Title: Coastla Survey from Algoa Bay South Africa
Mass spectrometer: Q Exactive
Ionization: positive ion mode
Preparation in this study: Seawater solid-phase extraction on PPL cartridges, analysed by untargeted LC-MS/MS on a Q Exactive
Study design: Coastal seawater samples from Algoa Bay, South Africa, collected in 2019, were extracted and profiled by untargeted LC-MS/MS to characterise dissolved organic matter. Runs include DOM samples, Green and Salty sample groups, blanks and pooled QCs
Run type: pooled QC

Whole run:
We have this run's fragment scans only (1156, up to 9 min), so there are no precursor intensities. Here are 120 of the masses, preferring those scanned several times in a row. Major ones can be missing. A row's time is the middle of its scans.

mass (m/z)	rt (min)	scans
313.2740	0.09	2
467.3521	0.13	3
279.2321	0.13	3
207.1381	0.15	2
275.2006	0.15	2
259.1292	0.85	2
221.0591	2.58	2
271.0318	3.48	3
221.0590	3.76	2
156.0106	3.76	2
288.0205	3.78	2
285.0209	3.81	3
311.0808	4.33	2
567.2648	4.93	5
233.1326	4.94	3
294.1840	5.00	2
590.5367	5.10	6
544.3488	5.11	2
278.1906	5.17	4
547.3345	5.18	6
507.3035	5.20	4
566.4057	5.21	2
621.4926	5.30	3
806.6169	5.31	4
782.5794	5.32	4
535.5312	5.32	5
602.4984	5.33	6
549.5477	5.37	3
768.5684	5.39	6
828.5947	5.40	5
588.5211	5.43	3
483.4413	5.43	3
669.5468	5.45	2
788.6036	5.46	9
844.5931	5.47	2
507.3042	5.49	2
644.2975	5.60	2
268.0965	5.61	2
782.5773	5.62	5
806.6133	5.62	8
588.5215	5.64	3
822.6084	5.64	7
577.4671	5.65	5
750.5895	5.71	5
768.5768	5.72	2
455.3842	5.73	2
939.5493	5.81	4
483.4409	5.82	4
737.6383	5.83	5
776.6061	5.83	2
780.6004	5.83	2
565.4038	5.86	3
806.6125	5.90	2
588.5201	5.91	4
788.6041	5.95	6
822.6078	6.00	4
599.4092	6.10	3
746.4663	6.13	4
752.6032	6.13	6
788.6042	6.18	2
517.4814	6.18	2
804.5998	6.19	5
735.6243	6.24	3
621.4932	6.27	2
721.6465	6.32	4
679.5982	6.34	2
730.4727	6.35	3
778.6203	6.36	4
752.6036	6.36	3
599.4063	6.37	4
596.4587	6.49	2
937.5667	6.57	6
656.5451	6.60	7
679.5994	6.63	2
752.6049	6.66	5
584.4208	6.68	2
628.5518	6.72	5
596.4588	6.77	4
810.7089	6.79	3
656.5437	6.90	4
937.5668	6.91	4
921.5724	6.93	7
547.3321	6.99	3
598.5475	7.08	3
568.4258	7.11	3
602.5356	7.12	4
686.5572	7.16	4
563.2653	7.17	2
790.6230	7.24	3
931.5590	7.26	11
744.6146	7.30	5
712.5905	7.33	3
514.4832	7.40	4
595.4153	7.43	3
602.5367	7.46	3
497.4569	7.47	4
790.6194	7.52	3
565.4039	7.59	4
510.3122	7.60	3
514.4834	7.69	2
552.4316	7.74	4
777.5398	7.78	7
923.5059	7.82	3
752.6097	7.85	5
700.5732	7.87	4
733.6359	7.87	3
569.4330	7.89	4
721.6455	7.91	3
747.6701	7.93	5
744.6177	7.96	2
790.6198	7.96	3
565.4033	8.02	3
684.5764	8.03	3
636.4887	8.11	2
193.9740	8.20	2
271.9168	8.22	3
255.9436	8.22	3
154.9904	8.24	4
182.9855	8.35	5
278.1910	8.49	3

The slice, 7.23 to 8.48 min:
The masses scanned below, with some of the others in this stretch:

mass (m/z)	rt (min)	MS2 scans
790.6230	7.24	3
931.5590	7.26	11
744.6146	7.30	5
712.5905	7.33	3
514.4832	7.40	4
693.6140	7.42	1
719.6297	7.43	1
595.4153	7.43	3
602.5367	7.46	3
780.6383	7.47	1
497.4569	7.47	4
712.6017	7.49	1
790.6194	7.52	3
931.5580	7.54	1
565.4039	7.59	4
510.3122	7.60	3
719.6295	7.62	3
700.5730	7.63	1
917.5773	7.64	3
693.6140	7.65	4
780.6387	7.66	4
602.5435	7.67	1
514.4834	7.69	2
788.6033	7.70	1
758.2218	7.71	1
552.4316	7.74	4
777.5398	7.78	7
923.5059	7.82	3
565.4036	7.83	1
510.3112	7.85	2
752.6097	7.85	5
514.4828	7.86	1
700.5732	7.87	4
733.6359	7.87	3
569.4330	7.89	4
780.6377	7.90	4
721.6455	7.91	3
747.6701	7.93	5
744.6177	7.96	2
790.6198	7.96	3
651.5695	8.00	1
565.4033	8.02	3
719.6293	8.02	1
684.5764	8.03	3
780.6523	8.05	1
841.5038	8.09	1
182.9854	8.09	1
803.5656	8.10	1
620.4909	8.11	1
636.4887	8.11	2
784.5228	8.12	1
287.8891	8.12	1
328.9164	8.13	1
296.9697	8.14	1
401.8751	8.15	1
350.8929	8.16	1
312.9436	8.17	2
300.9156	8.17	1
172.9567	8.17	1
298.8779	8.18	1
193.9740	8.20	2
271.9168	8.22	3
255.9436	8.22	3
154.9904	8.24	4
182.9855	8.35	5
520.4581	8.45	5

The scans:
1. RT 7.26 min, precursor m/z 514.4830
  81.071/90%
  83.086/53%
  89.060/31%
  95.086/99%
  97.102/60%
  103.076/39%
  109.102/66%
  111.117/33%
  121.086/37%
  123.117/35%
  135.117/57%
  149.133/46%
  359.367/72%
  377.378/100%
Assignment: Ion formula probably C31H64NO4+. (p = 0.81).
Assigned peaks: 81.071 C6H9+; 83.086 C6H11+; 95.086 C7H11+; 97.102 C7H13+; 103.076 C5H11O2+; 109.102 C8H13+; 111.117 C8H15+; 121.086 C5H13O3+; 123.117 C9H15+; 135.117 C10H15+; 149.133 C11H17+

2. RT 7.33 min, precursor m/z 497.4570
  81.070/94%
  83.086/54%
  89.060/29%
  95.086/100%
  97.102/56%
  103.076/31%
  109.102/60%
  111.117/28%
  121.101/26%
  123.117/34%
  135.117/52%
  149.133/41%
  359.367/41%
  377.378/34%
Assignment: Ion formula probably C31H61O4+. (p = 0.67).
Assigned peaks: 81.070 C6H9+; 83.086 C6H11+; 95.086 C7H11+; 97.102 C7H13+; 103.076 C5H11O2+; 109.102 C8H13+; 111.117 C8H15+; 121.101 C9H13+; 123.117 C9H15+; 135.117 C10H15+; 149.133 C11H17+; 377.378 C26H49O+

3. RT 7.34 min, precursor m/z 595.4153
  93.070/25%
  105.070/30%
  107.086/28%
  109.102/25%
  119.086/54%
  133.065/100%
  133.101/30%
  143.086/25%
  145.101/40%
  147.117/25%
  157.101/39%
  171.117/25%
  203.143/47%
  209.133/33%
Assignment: Ion formula probably C41H55O3+. (p = 0.58).
Assigned peaks: 93.070 C7H9+; 105.070 C8H9+; 107.086 C8H11+; 109.102 C8H13+; 119.086 C9H11+; 133.065 C9H9O+; 133.101 C10H13+; 143.086 C11H11+; 145.101 C11H13+; 147.117 C11H15+; 157.101 C12H13+; 171.117 C13H15+; 203.143 C14H19O+; 209.133 C16H17+

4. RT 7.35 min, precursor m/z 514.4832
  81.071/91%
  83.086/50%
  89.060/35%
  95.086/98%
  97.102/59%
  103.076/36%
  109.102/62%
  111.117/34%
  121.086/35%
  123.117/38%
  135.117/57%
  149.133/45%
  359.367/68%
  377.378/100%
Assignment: Ion formula probably C31H64NO4+. (p = 0.81).
Assigned peaks: 81.071 C6H9+; 83.086 C6H11+; 95.086 C7H11+; 97.102 C7H13+; 103.076 C5H11O2+; 109.102 C8H13+; 111.117 C8H15+; 121.086 C5H13O3+; 123.117 C9H15+; 135.117 C10H15+; 149.133 C11H17+

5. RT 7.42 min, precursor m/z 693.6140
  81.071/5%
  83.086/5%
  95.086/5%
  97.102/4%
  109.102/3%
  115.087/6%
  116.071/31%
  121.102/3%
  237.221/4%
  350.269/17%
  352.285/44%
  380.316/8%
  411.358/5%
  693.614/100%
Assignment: Ion formula probably C42H81N2O5+. This scan alone may not settle the call. (p = 0.73).
Assigned peaks: 81.071 C6H9+; 83.086 C6H11+; 95.086 C7H11+; 97.102 C7H13+; 109.102 C8H13+; 115.087 C5H11N2O+; 116.071 C5H10NO2+; 121.102 C9H13+; 237.221 C16H29O+; 350.269 C21H36NO3+; 352.285 C21H38NO3+; 380.316 C23H42NO3+; 411.358 C24H47N2O3+; 693.614 C42H81N2O5+ precursor

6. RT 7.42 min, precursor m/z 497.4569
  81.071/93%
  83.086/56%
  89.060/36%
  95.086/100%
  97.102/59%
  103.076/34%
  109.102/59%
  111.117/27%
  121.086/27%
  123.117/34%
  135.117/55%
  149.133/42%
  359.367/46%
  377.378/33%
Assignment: Ion formula probably C31H61O4+. (p = 0.67).
Assigned peaks: 81.071 C6H9+; 83.086 C6H11+; 95.086 C7H11+; 97.102 C7H13+; 103.076 C5H11O2+; 109.102 C8H13+; 111.117 C8H15+; 121.086 C5H13O3+; 123.117 C9H15+; 135.117 C10H15+; 149.133 C11H17+; 377.378 C26H49O+

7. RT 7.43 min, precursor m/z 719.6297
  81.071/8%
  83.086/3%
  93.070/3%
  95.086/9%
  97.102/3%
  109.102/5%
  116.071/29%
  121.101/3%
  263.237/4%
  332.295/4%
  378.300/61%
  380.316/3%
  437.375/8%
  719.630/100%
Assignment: Ion formula probably C44H83N2O5+. (p = 0.52).
Assigned peaks: 81.071 C6H9+; 83.086 C6H11+; 93.070 C7H9+; 95.086 C7H11+; 97.102 C7H13+; 109.102 C8H13+; 116.071 C5H10NO2+; 121.101 C9H13+; 263.237 C18H31O+; 332.295 C22H38NO+; 378.300 C23H40NO3+; 380.316 C23H42NO3+; 437.375 C26H49N2O3+; 719.630 C44H83N2O5+ precursor

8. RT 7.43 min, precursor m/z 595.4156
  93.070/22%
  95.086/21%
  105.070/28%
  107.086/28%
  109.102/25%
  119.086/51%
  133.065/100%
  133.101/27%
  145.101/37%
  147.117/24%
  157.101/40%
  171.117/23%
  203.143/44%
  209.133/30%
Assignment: Ion formula probably C41H55O3+. (p = 0.58).
Assigned peaks: 93.070 C7H9+; 95.086 C7H11+; 105.070 C8H9+; 107.086 C8H11+; 109.102 C8H13+; 119.086 C9H11+; 133.065 C9H9O+; 133.101 C10H13+; 145.101 C11H13+; 147.117 C11H15+; 157.101 C12H13+; 171.117 C13H15+; 203.143 C14H19O+; 209.133 C16H17+

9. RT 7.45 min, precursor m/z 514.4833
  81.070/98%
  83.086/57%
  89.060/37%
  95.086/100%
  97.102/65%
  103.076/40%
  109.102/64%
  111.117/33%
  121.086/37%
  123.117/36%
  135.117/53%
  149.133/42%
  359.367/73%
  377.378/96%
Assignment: Likely formula C31H60O4 ([M+NH4]+, ion C31H64NO4+). (p = 0.80).
Assigned peaks: 81.070 C6H9+; 83.086 C6H11+; 95.086 C7H11+; 97.102 C7H13+; 103.076 C5H11O2+; 109.102 C8H13+; 111.117 C8H15+; 121.086 C5H13O3+; 123.117 C9H15+; 135.117 C10H15+; 149.133 C11H17+
Structure candidates for C31H60O4 [M+NH4]+, most likely first: CCCCCCCCC=CCCCCCCCCCCCCCCCC(=O)OC(COC)COC (in silico), p=0.09; CCCCCCCCC=CCCCCCCCCCCCCCCCC(=O)OCC(COC)OC (in silico), p=0.05; not listed, p=0.86

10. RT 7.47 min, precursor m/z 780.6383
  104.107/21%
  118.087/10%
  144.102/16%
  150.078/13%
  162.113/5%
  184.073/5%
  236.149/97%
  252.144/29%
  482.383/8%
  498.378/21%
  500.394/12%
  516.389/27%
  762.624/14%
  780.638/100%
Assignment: Ion formula probably C46H86NO8+. This scan alone may not settle the call. (p = 0.86).
Assigned peaks: 104.107 C5H14NO+; 118.087 C5H12NO2+; 144.102 C7H14NO2+; 162.113 C7H16NO3+; 236.149 C10H22NO5+; 252.144 C10H22NO6+; 482.383 C28H52NO5+; 498.378 C28H52NO6+; 500.394 C28H54NO6+; 516.389 C28H54NO7+; 762.624 C46H84NO7+; 780.638 C46H86NO8+ precursor

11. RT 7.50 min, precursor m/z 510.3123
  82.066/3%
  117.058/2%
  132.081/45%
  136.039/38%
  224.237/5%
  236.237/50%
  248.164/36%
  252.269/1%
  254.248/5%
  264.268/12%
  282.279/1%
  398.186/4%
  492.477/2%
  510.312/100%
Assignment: [M+H]+ of C33H39N3O2; a weak lead is Cyasorb, CCCCCCCCOc1ccc(-c2nc(-c3ccc(C)cc3C)nc(-c3ccc(C)cc3C)n2)c(O)c1 or something close to it. (p = 0.61). Class: Phenol ethers.
Assigned peaks: 82.066 C5H8N+; 132.081 C9H10N+; 136.039 C7H6NO2+; 224.237 C15H30N+; 236.237 C16H30N+; 248.164 C15H22NO2+; 398.186 C25H24N3O2+; 510.312 C33H40N3O2+ precursor
Structure candidates for C33H39N3O2 [M+H]+, most likely first: Cyasorb, CCCCCCCCOc1ccc(-c2nc(-c3ccc(C)cc3C)nc(-c3ccc(C)cc3C)n2)c(O)c1, p=0.34; CCCCC(CC)COc1ccc(-c2nc(-c3ccc(C)cc3C)nc(-c3ccc(C)cc3C)n2)c(O)c1, p=0.05; not listed, p=0.61

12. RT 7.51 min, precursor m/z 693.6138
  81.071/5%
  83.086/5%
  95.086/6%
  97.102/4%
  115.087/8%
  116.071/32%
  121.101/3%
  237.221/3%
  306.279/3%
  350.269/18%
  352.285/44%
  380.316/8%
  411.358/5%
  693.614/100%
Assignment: Ion formula probably C42H81N2O5+. (p = 0.77).
Assigned peaks: 81.071 C6H9+; 83.086 C6H11+; 95.086 C7H11+; 97.102 C7H13+; 115.087 C5H11N2O+; 116.071 C5H10NO2+; 121.101 C9H13+; 237.221 C16H29O+; 306.279 C20H36NO+; 350.269 C21H36NO3+; 352.285 C21H38NO3+; 380.316 C23H42NO3+; 411.358 C24H47N2O3+; 693.614 C42H81N2O5+ precursor

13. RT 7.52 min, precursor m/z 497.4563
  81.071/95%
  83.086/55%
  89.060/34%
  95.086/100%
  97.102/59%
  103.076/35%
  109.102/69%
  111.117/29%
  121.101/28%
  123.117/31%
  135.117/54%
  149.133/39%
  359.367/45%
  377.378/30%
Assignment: Elutes with scan 9, and together they fit one molecule, C31H60O4, as [M+NH4]+ there and [M+H]+ here. So this ion is probably C31H61O4+.
Assigned peaks: 81.071 C6H9+; 83.086 C6H11+; 95.086 C7H11+; 97.102 C7H13+; 103.076 C5H11O2+; 109.102 C8H13+; 111.117 C8H15+; 121.101 C9H13+; 123.117 C9H15+; 135.117 C10H15+; 149.133 C11H17+; 377.378 C26H49O+

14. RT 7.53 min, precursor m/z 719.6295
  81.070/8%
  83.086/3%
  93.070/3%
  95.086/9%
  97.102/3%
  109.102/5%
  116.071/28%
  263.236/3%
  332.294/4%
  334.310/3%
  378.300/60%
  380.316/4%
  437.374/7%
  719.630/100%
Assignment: Ion formula probably C44H83N2O5+. (p = 0.52).
Assigned peaks: 81.070 C6H9+; 83.086 C6H11+; 93.070 C7H9+; 95.086 C7H11+; 97.102 C7H13+; 109.102 C8H13+; 116.071 C5H10NO2+; 263.236 C18H31O+; 332.294 C22H38NO+; 334.310 C22H40NO+; 378.300 C23H40NO3+; 380.316 C23H42NO3+; 437.374 C26H49N2O3+; 719.630 C44H83N2O5+ precursor

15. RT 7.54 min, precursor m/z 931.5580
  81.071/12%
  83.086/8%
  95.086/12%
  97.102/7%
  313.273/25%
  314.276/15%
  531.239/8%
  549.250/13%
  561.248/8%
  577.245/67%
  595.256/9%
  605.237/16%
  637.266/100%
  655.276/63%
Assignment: By mass alone: 97.102 C7H13+, 95.086 C7H11+, 83.086 C6H11+, 81.071 C6H9+. No formula scored well. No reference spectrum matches.

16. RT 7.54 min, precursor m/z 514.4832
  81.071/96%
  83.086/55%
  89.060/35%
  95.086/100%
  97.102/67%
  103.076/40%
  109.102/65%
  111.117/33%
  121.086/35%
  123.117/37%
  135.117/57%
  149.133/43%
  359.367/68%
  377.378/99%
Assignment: Likely formula C31H60O4 ([M+NH4]+, ion C31H64NO4+). (p = 0.80).
Assigned peaks: 81.071 C6H9+; 83.086 C6H11+; 95.086 C7H11+; 97.102 C7H13+; 103.076 C5H11O2+; 109.102 C8H13+; 111.117 C8H15+; 121.086 C5H13O3+; 123.117 C9H15+; 135.117 C10H15+; 149.133 C11H17+
Structure candidates for C31H60O4 [M+NH4]+, most likely first: CCCCCCCCC=CCCCCCCCCCCCCCCCC(=O)OC(COC)COC (in silico), p=0.09; CCCCCCCCC=CCCCCCCCCCCCCCCCC(=O)OCC(COC)OC (in silico), p=0.05; not listed, p=0.86

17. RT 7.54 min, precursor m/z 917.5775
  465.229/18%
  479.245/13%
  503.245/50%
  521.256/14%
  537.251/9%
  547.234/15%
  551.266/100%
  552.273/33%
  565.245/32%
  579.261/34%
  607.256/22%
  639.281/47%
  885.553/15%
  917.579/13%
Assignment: Ion formula probably C56H77N4O7+. (p = 0.54).
Assigned peaks: 537.251 C32H33N4O4+; 547.234 C33H31N4O4+; 551.266 C33H35N4O4+; 565.245 C33H33N4O5+; 579.261 C34H35N4O5+; 607.256 C35H35N4O6+; 639.281 C36H39N4O7+; 885.553 C55H73N4O6+; 917.579 C56H77N4O7+ precursor
Structure candidates for C56H76N4O7 [M+H]+, most likely first: C=Cc1c(C)c2cc3nc(c4c5nc(cc6[nH]c(cc1[nH]2)c(C)c6CC)C(C)=C5C(=O)OC4(OC)C(=O)OC)C(CCC(=O)OCC=C(C)CCCC(C)CCCC(C)CCCC(C)C)C3C, p=0.27; C=Cc1c2[nH]c(c1C)C=C1N=C(C(=C(O)C(=O)OC)C3=NC(=CC4=NC(=C2)C(C)=C4CC)C(C)=C3C(=O)OC)C(CCC(=O)OCC=C(C)CCCC(C)CCCC(C)CCCC(C)C)C1C, p=0.04; not listed, p=0.69

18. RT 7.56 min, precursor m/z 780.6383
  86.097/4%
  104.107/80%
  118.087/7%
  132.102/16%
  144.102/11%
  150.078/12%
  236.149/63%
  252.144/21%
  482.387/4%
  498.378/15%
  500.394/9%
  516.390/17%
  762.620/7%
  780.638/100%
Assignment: Ion formula probably C46H86NO8+. This scan alone may not settle the call. (p = 0.89).
Assigned peaks: 86.097 C5H12N+; 104.107 C5H14NO+; 118.087 C5H12NO2+; 132.102 C6H14NO2+; 144.102 C7H14NO2+; 236.149 C10H22NO5+; 252.144 C10H22NO6+; 482.387 C28H52NO5+; 498.378 C28H52NO6+; 500.394 C28H54NO6+; 516.390 C28H54NO7+; 780.638 C46H86NO8+ precursor

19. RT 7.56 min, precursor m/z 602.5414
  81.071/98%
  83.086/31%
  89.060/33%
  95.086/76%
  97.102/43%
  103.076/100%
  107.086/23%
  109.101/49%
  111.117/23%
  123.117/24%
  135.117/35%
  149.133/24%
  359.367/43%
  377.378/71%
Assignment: By mass alone: 149.133 C11H17+, 135.117 C10H15+, 123.117 C9H15+, 111.117 C8H15+, 109.101 C8H13+, 107.086 C8H11+, 103.076 C5H11O2+, 97.102 C7H13+, 95.086 C7H11+, 89.060 C4H9O2+, 83.086 C6H11+, 81.071 C6H9+. Commonly read as 89.060 (polyethylene glycol unit), though other structures fit. No formula scored well. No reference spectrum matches.

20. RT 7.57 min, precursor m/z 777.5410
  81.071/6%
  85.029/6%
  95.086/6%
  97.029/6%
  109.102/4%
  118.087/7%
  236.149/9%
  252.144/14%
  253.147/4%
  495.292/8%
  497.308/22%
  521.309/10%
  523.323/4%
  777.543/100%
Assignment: By mass alone: 118.087 C5H12NO2+, 109.102 C8H13+, 97.029 C5H5O2+, 95.086 C7H11+, 85.029 C4H5O2+, 81.071 C6H9+. No formula scored well. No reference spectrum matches.

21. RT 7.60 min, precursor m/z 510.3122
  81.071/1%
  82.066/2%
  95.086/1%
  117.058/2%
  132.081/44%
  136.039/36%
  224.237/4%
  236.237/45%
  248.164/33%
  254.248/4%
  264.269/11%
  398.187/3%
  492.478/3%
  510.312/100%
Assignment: [M+H]+ of C33H39N3O2; a weak lead is Cyasorb, CCCCCCCCOc1ccc(-c2nc(-c3ccc(C)cc3C)nc(-c3ccc(C)cc3C)n2)c(O)c1 or something close to it. (p = 0.61). Class: Phenol ethers.
Assigned peaks: 82.066 C5H8N+; 132.081 C9H10N+; 136.039 C7H6NO2+; 224.237 C15H30N+; 236.237 C16H30N+; 248.164 C15H22NO2+; 398.187 C25H24N3O2+; 510.312 C33H40N3O2+ precursor
Structure candidates for C33H39N3O2 [M+H]+, most likely first: Cyasorb, CCCCCCCCOc1ccc(-c2nc(-c3ccc(C)cc3C)nc(-c3ccc(C)cc3C)n2)c(O)c1, p=0.34; CCCCC(CC)COc1ccc(-c2nc(-c3ccc(C)cc3C)nc(-c3ccc(C)cc3C)n2)c(O)c1, p=0.05; not listed, p=0.61

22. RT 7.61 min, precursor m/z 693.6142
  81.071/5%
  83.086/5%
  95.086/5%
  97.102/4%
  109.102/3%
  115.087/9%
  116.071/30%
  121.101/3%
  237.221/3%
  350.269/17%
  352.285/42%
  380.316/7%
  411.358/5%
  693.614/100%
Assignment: Ion formula probably C42H81N2O5+. This scan alone may not settle the call. (p = 0.74).
Assigned peaks: 81.071 C6H9+; 83.086 C6H11+; 95.086 C7H11+; 97.102 C7H13+; 109.102 C8H13+; 115.087 C5H11N2O+; 116.071 C5H10NO2+; 121.101 C9H13+; 237.221 C16H29O+; 350.269 C21H36NO3+; 352.285 C21H38NO3+; 380.316 C23H42NO3+; 411.358 C24H47N2O3+; 693.614 C42H81N2O5+ precursor

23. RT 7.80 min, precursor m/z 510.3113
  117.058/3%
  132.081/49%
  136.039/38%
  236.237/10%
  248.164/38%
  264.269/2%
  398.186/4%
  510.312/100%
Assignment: [M+H]+, C33H39N3O2, CCCCCCCCOc1ccc(-c2nc(-c3ccc(C)cc3C)nc(-c3ccc(C)cc3C)n2)c(O)c1, Cyasorb [level 2]. Compound class: Phenol ethers.
Assigned peaks: 132.081 C9H10N+; 136.039 C7H6NO2+; 248.164 C15H22NO2+; 398.186 C25H24N3O2+; 510.312 C33H40N3O2+ precursor

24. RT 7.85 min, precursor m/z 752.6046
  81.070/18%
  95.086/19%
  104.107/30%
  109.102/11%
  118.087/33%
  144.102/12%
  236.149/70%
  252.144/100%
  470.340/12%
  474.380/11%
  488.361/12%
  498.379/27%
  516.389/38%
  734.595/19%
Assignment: Ion C44H82NO8+; neutral C44H81NO8, RDBE 5; structure open.
Assigned peaks: 81.070 C6H9+; 95.086 C7H11+; 104.107 C5H14NO+; 109.102 C8H13+; 118.087 C5H12NO2+; 144.102 C7H14NO2+; 236.149 C10H22NO5+; 252.144 C10H22NO6+; 474.380 C26H52NO6+; 488.361 C26H50NO7+; 498.379 C28H52NO6+; 516.389 C28H54NO7+; 734.595 C44H80NO7+

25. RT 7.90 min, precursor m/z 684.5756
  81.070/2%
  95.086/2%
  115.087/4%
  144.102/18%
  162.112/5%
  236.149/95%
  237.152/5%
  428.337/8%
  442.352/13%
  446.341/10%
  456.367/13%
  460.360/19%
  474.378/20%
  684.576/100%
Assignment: DGTS 30:0, C40H77NO7, [M+H]+; DGTS or DGTA betaine lipid by its class-specific fragments.
Assigned peaks: 144.102 C7H14NO2+; 162.112 C7H16NO3+; 236.149 C10H22NO5+; 428.337 C24H46NO5+; 442.352 C25H48NO5+; 456.367 C26H50NO5+; 474.378 C26H52NO6+; 684.576 C40H78NO7+ precursor

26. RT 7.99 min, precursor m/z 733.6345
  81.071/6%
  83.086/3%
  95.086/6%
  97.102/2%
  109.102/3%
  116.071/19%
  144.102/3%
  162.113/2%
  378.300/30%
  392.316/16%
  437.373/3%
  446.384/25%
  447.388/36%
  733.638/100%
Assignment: By mass alone: 162.113 C7H16NO3+, 144.102 C7H14NO2+, 116.071 C5H10NO2+, 109.102 C8H13+, 97.102 C7H13+, 95.086 C7H11+, 83.086 C6H11+, 81.071 C6H9+. No formula scored well. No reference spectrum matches.

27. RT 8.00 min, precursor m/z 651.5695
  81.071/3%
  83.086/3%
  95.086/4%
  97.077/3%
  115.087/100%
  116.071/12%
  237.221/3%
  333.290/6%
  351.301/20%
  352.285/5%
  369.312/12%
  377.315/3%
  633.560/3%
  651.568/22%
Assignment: Likely formula C39H74N2O5 ([M+H]+, ion C39H75N2O5+). (p = 0.99). Class: Carboxylic acids and derivatives.
Assigned peaks: 115.087 C5H11N2O+; 116.071 C5H10NO2+; 333.290 C21H37N2O+; 351.301 C21H39N2O2+; 352.285 C21H38NO3+; 369.312 C21H41N2O3+; 651.568 C39H75N2O5+ precursor
Structure candidates for C39H74N2O5 [M+H]+, most likely first: CCCCCCCCC=CCCCCCCCC(=O)OC(CCCCCCCCCCCCC)CC(=O)NC(CCCN)C(=O)O (in silico), p=0.09; CCCCCCCCC=CCCCCCCCC(=O)OC(CCCCCCCC)CCCCCCC(=O)NC(CCCN)C(=O)O, p=0.07; not listed, p=0.84

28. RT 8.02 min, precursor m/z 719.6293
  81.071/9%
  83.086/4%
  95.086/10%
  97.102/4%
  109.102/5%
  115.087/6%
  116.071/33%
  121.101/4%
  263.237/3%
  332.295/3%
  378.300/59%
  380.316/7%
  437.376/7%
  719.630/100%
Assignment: Ion formula probably C44H83N2O5+. (p = 0.52).
Assigned peaks: 81.071 C6H9+; 83.086 C6H11+; 95.086 C7H11+; 97.102 C7H13+; 109.102 C8H13+; 115.087 C5H11N2O+; 116.071 C5H10NO2+; 121.101 C9H13+; 263.237 C18H31O+; 332.295 C22H38NO+; 378.300 C23H40NO3+; 380.316 C23H42NO3+; 437.376 C26H49N2O3+; 719.630 C44H83N2O5+ precursor

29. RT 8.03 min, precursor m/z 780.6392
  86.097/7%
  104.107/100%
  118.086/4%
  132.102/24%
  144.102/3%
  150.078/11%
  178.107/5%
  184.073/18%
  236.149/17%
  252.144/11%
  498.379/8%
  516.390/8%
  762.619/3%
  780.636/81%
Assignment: Likely formula C46H86NO8 ([M]+, ion C46H86NO8+). This scan alone may not settle the call. (p = 0.72).
Assigned peaks: 86.097 C5H12N+; 104.107 C5H14NO+; 118.086 C5H12NO2+; 132.102 C6H14NO2+; 178.107 C7H16NO4+; 236.149 C10H22NO5+; 252.144 C10H22NO6+; 498.379 C28H52NO6+; 516.390 C28H54NO7+; 780.636 C46H86NO8+ precursor

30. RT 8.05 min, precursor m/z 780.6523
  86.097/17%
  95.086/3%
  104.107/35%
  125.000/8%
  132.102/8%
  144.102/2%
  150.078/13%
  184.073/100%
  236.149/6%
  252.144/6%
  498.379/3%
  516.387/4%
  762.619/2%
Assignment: By mass alone: 150.078 C6H8N5+, 132.102 C6H14NO2+, 104.107 C5H14NO+, 86.097 C5H12N+. Commonly read as 104.107 (choline), though other structures fit. No formula scored well. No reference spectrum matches.

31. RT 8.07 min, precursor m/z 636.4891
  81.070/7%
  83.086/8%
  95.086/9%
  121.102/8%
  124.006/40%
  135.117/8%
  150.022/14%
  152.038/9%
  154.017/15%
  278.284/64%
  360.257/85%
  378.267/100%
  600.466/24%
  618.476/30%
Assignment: Likely formula C34H69NO7S ([M+H]+, ion C34H70NO7S+). (p = 0.77).
Assigned peaks: 81.070 C6H9+; 83.086 C6H11+; 95.086 C7H11+; 121.102 C9H13+; 124.006 C2H6NO3S+; 135.117 C10H15+; 150.022 C4H8NO3S+; 152.038 C4H10NO3S+; 154.017 C3H8NO4S+; 278.284 C19H36N+; 360.257 C19H38NO3S+; 378.267 C19H40NO4S+; 600.466 C34H66NO5S+; 618.476 C34H68NO6S+

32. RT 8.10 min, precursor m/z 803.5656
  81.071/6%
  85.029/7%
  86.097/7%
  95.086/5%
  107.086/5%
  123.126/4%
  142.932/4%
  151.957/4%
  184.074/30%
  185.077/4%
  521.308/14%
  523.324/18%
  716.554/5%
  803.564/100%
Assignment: By mass alone: 107.086 C8H11+, 95.086 C7H11+, 86.097 C5H12N+, 85.029 C4H5O2+, 81.071 C6H9+. No formula scored well. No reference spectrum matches.

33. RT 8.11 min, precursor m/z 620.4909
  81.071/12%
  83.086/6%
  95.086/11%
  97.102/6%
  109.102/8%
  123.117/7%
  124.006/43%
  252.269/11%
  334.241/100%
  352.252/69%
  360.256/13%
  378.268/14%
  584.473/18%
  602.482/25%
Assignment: Likely formula C34H69NO6S ([M+H]+, ion C34H70NO6S+). (p = 0.93). Class: Fatty Acyls.
Assigned peaks: 81.071 C6H9+; 83.086 C6H11+; 95.086 C7H11+; 97.102 C7H13+; 109.102 C8H13+; 123.117 C9H15+; 124.006 C2H6NO3S+; 252.269 C17H34N+; 334.241 C17H36NO3S+; 352.252 C17H38NO4S+; 360.256 C19H38NO3S+; 378.268 C19H40NO4S+; 584.473 C34H66NO4S+; 602.482 C34H68NO5S+
Structure candidates for C34H69NO6S [M+H]+, most likely first: Sulfobacin A, CC(C)CCCCCCCCCCCC(O)CC(=O)NC(CS(=O)(=O)O)C(O)CCCCCCCCCCCC(C)C, p=0.41; CCCCCCCCCCCCCCCC(O)C(=O)NC(CS(=O)(=O)O)C(O)CCCCCCCCCCCCCC, p=0.08; not listed, p=0.51

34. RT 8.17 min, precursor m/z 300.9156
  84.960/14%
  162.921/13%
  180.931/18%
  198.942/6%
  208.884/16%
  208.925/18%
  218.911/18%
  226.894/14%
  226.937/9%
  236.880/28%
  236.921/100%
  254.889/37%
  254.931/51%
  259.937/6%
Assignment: Likely inorganic or metal-containing ion. (p = 0.80)

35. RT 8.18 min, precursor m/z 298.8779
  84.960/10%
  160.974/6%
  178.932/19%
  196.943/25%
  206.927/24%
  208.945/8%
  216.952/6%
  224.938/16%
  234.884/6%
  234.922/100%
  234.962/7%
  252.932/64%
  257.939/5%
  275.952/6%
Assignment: Likely inorganic or metal-containing ion. (p = 0.80)

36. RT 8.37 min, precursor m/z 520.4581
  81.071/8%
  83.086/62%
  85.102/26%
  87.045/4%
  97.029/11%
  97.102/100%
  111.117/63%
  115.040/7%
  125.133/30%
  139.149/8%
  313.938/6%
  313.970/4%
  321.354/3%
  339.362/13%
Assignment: Likely formula C29H58O6 ([M+NH4]+, ion C29H62NO6+). (p = 0.92).
Assigned peaks: 81.071 C6H9+; 83.086 C6H11+; 85.102 C6H13+; 97.029 C5H5O2+; 97.102 C7H13+; 111.117 C8H15+; 115.040 C5H7O3+; 125.133 C9H17+; 139.149 C10H19+; 339.362 C23H47O+

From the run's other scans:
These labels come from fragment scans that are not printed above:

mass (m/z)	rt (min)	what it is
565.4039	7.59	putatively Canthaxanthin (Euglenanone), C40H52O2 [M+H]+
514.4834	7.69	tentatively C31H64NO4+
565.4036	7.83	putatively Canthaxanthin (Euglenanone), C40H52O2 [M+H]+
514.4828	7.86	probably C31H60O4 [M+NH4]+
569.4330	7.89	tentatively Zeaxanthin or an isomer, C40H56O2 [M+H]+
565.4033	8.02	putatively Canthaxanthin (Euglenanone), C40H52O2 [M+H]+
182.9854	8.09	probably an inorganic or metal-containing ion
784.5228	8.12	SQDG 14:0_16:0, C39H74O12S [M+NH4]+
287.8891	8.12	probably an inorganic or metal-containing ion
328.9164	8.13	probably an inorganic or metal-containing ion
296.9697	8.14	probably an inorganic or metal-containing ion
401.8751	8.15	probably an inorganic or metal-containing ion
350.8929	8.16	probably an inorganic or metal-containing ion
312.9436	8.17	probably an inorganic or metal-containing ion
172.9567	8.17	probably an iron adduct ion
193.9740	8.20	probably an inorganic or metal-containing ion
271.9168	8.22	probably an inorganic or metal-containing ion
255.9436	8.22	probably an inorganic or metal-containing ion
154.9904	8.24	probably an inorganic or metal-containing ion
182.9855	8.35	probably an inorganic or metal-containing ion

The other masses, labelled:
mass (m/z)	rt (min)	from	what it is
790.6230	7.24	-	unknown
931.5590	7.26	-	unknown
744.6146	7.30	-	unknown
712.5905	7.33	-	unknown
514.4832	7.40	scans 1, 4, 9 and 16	probably C31H60O4 [M+NH4]+
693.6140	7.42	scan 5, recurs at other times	tentatively C42H81N2O5+ (perhaps background, or a peak's tail)
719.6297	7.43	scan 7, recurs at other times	tentatively C44H83N2O5+ (perhaps background, or a peak's tail)
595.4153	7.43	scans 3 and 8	tentatively C41H55O3+
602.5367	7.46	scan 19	unknown
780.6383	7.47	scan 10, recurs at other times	tentatively C46H86NO8+ (perhaps background, or a peak's tail)
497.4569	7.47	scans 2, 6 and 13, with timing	probably [M+H]+ of the molecule that gives 514.4832 (C31H60O4)
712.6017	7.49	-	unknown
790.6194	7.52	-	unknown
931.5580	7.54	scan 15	unknown
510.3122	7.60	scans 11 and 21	tentatively Cyasorb or an isomer, C33H39N3O2 [M+H]+, usually a lab contaminant
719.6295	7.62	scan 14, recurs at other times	tentatively C44H83N2O5+ (perhaps background, or a peak's tail)
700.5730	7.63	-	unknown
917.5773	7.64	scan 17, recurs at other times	tentatively C56H77N4O7+ (perhaps background, or a peak's tail)
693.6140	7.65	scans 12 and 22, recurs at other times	tentatively C42H81N2O5+ (perhaps background, or a peak's tail)
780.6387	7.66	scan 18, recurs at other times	tentatively C46H86NO8+ (perhaps background, or a peak's tail)
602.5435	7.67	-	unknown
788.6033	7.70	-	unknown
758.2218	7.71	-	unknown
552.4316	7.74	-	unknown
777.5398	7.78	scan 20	unknown
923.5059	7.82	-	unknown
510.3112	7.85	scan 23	putatively Cyasorb, C33H39N3O2 [M+H]+, usually a lab contaminant
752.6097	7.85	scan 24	C44H82NO8+
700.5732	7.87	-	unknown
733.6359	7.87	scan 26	unknown
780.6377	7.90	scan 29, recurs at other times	probably C46H86NO8 [M]+ (perhaps background, or a peak's tail)
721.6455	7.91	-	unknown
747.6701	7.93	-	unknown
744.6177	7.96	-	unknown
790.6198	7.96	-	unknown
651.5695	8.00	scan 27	probably C39H74N2O5 [M+H]+
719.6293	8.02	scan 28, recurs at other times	tentatively C44H83N2O5+ (perhaps background, or a peak's tail)
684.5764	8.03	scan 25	DGTS 30:0, C40H77NO7 [M+H]+
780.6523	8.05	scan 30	unknown
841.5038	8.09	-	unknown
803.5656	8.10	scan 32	unknown
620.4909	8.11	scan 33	probably C34H69NO6S [M+H]+
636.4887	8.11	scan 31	probably C34H69NO7S [M+H]+
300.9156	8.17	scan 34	probably an inorganic or metal-containing ion
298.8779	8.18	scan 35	probably an inorganic or metal-containing ion
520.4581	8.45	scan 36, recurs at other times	probably C29H58O6 [M+NH4]+ (perhaps background, or a peak's tail)

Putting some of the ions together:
- At 7.40 min, 2 masses probably come from one molecule, C31H60O4: 514.4832 [M+NH4]+ and 497.4569 [M+H]+.